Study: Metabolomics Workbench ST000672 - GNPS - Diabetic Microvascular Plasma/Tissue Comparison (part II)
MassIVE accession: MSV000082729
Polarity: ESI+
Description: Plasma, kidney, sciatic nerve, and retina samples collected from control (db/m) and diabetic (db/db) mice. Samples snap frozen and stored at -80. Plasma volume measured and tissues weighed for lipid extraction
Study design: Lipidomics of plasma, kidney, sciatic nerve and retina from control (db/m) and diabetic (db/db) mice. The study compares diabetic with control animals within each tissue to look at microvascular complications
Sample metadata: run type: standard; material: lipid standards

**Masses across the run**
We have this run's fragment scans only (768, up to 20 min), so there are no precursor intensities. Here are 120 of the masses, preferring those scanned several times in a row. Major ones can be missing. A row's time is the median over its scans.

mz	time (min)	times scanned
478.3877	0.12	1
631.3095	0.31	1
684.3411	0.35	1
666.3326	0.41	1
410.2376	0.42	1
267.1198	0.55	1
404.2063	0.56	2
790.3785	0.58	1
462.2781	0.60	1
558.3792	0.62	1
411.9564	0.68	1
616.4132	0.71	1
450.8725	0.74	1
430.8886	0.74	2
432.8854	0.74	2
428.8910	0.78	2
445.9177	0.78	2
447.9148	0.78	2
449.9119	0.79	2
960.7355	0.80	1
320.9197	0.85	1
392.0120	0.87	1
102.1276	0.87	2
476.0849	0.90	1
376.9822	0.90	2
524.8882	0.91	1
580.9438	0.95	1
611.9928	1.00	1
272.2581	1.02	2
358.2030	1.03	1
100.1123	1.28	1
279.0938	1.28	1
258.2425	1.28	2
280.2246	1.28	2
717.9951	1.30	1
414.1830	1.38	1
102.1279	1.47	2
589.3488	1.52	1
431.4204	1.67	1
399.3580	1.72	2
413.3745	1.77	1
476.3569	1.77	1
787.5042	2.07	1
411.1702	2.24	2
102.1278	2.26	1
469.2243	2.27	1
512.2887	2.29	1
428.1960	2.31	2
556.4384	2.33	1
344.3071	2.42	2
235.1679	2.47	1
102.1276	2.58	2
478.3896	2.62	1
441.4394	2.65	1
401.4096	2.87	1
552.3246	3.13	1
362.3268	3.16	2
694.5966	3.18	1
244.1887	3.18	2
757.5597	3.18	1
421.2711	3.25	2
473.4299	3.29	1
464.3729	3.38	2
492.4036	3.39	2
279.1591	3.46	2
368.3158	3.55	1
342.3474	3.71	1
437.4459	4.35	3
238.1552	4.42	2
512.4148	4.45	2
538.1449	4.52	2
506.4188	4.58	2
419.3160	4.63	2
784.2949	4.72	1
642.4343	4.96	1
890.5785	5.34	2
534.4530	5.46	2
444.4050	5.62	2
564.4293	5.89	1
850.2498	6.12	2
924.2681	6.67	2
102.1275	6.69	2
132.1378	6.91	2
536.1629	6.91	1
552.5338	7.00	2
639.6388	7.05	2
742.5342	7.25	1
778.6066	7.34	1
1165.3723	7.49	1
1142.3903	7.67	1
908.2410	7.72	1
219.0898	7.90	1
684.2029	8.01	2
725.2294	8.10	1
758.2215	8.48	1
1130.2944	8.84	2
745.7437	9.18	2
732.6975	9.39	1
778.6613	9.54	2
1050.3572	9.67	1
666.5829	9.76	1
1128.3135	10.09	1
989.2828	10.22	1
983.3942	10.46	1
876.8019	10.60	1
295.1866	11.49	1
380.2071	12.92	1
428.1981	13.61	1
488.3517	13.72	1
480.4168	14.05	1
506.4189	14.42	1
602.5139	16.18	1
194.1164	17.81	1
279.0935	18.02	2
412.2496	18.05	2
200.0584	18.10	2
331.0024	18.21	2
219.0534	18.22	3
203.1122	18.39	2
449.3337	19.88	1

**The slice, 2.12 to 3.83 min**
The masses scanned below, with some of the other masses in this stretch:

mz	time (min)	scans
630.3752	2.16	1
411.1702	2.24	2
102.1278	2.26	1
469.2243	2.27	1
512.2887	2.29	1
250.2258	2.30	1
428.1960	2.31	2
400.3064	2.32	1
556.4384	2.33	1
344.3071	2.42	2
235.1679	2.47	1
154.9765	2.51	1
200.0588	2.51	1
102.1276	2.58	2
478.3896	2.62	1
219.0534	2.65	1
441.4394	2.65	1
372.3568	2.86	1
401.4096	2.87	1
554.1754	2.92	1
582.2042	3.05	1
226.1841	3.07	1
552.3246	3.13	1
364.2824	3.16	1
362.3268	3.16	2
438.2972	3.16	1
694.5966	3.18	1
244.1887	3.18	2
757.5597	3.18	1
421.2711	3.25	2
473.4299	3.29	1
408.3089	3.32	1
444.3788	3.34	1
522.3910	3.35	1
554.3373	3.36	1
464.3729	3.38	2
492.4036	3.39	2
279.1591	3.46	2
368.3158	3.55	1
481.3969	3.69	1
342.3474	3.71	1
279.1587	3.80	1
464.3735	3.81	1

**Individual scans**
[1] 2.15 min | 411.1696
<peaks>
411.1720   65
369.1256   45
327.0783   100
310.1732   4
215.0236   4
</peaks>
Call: [M+H]+ of Bis(2-isopropylphenyl) phenyl phosphate (C24H27O4P); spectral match. CC(C)c1ccccc1OP(=O)(Oc1ccccc1)Oc1ccccc1C(C)C.
Peaks:
  327.0783 C18H16O4P+
  369.1256 C21H22O4P+
  411.1720 precursor

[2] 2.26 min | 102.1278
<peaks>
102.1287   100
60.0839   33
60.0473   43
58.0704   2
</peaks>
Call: Best ion formula, uncertain: C6H16N+.

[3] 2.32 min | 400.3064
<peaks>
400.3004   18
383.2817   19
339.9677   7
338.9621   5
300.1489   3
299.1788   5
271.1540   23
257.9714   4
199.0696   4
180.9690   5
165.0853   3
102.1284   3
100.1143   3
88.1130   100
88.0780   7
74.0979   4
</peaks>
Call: Best ion formula, uncertain: C22H42NO5+. Estimated probability 0.79.
Peaks:
  271.1540 C14H23O5+
  383.2817 C22H39O5+

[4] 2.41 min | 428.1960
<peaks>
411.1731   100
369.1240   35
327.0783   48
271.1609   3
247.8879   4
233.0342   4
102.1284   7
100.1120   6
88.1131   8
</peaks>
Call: This mass peaks at the same time as that of scan 1, and the two masses fit one molecule, C24H27O4P, as [M+H]+ there and [M+NH4]+ here. So this ion is probably C24H31NO4P+.
Peaks:
  327.0783 C18H16O4P+
  369.1240 C21H22O4P+
  411.1731 C24H28O4P+
Structure candidates for C24H27O4P [M+NH4]+, most likely first:
  Bis(2-isopropylphenyl) phenyl phosphate, CC(C)c1ccccc1OP(=O)(Oc1ccccc1)Oc1ccccc1C(C)C (0.21)
  phenyl bis(4-propan-2-ylphenyl) phosphate, CC(C)c1ccc(OP(=O)(Oc2ccccc2)Oc2ccc(C(C)C)cc2)cc1 (0.05)
  other (0.74)

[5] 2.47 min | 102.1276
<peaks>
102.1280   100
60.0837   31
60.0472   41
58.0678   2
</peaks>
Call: Best ion formula, uncertain: C6H16N+.

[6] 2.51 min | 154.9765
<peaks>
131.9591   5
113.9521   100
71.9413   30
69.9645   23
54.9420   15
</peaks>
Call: Reads as inorganic or metal-containing ion. Estimated probability 0.80.

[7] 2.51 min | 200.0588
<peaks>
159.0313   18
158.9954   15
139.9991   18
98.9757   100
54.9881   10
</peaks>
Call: Probably not a sample metabolite as such: calcium adduct ion, CaC7H14NO3+. Estimated probability 0.58.

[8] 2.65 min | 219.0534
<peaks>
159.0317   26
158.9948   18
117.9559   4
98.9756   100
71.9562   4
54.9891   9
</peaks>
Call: Reads as metal adduct ion. Estimated probability 0.60.

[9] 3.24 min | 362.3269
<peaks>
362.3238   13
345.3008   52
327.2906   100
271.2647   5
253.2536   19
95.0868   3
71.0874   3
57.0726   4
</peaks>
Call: Probably MG 17:0, C20H40O4, as [M+NH4]+. Estimated probability 0.83.
Peaks:
  253.2536 C17H33O+
  271.2647 C17H35O2+
  327.2906 C20H39O3+
  345.3008 C20H41O4+
  362.3238 precursor

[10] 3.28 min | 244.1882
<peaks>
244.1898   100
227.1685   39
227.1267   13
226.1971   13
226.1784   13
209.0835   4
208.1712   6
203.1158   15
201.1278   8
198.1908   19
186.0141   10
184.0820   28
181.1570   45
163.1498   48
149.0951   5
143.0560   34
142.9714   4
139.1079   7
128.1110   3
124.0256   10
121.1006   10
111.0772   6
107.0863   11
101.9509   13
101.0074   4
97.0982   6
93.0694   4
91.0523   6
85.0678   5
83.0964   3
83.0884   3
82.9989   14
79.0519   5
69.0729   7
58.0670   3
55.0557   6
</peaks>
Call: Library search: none. No confident formula. Mass differences fit H2O to 226.1784.

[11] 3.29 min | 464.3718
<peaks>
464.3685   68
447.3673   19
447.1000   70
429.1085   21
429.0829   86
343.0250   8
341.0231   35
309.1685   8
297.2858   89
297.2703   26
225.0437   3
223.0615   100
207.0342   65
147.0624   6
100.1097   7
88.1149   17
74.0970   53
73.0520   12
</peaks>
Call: Reads as siloxane background ion. Estimated probability 0.95.

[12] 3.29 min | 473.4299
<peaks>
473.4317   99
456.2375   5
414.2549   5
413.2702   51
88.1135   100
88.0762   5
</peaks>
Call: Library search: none. No confident formula. Fragments with one fitting formula: 88.1135 C5H14N+, 88.0762 C4H10NO+.

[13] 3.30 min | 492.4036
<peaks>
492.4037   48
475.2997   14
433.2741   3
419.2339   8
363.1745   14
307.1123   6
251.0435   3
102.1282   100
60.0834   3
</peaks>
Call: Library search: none. Formula candidates: C30H54NO4+ 0.27. Fragments with one fitting formula: 102.1282 C6H16N+.

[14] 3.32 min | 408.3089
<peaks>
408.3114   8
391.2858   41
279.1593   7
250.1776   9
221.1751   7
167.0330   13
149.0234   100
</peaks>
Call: Likely formula C24H38O4 ([M+NH4]+, ion C24H42NO4+). Estimated probability 0.87.
Peaks:
  149.0234 C8H5O3+
  221.1751 C11H25O4+
  279.1593 C16H23O4+
  391.2858 C24H39O4+
  408.3114 precursor

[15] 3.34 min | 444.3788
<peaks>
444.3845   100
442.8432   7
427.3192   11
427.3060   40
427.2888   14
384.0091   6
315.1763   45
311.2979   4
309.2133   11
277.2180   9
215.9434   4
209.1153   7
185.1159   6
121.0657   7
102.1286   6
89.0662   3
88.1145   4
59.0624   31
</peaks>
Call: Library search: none. No confident formula. Fragments with one fitting formula: 121.0657 C8H9O+, 102.1286 C6H16N+.

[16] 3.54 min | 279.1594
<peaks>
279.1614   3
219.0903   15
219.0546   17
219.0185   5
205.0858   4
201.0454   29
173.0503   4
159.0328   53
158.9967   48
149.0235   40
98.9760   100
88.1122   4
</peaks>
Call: Probably not a sample metabolite as such: calcium adduct ion, CaC10H27N2O4+. Estimated probability 0.73.

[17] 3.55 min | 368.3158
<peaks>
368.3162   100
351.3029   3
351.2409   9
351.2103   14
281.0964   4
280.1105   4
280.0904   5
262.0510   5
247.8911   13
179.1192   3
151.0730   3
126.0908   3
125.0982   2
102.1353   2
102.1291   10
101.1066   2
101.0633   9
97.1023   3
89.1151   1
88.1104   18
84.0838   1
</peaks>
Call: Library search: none. No confident formula. Fragments with one fitting formula: 102.1291 C6H16N+, 101.1066 C5H13N2+, 97.1023 C7H13+.

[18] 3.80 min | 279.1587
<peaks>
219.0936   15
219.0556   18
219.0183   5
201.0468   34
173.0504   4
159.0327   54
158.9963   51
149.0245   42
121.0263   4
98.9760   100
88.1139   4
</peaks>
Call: Best ion formula, uncertain: C16H23O4+. Possibly formed in the source. Some main peaks are unassigned, so the spectrum may be mixed.

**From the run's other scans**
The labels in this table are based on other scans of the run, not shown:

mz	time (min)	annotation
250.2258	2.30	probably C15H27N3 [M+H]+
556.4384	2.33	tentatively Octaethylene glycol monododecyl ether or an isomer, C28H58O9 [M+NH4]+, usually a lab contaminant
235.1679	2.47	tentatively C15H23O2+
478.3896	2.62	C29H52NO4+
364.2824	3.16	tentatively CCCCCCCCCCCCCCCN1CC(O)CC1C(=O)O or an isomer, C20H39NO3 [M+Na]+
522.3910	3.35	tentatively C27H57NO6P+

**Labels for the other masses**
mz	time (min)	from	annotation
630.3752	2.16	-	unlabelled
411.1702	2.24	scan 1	putatively Bis(2-isopropylphenyl) phenyl phosphate, C24H27O4P [M+H]+, usually a lab contaminant
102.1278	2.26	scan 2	tentatively C6H16N+
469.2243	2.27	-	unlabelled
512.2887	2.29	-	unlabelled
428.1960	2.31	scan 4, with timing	probably [M+NH4]+ of the molecule that gives 411.1702 (putatively Bis(2-isopropylphenyl) phenyl phosphate), usually a lab contaminant
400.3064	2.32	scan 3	tentatively C22H42NO5+
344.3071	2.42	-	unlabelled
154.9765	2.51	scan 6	probably an inorganic or metal-containing ion
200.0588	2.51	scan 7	probably a calcium adduct ion
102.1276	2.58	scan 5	tentatively C6H16N+
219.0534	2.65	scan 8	probably a metal adduct ion
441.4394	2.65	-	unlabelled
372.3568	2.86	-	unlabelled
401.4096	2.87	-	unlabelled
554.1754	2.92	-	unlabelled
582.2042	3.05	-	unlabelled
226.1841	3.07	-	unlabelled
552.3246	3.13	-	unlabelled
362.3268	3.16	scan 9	likely MG 17:0, C20H40O4 [M+NH4]+
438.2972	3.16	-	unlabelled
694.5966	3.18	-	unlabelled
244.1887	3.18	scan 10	unlabelled
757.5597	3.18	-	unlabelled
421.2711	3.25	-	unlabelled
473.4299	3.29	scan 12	unlabelled
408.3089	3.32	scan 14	probably C24H38O4 [M+NH4]+
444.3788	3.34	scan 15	unlabelled
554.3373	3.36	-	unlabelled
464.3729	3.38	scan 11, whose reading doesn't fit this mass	unlabelled
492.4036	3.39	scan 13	unlabelled
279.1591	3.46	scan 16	probably a calcium adduct ion
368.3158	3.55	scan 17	unlabelled
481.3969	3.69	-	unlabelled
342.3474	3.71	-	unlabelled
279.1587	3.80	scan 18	tentatively C16H23O4+ (the spectrum may be mixed)
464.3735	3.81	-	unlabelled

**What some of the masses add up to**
- At 2.24 min, 2 masses probably come from one molecule, putatively Bis(2-isopropylphenyl) phenyl phosphate (C24H27O4P), usually a lab contaminant: 411.1702 [M+H]+ and 428.1960 [M+NH4]+.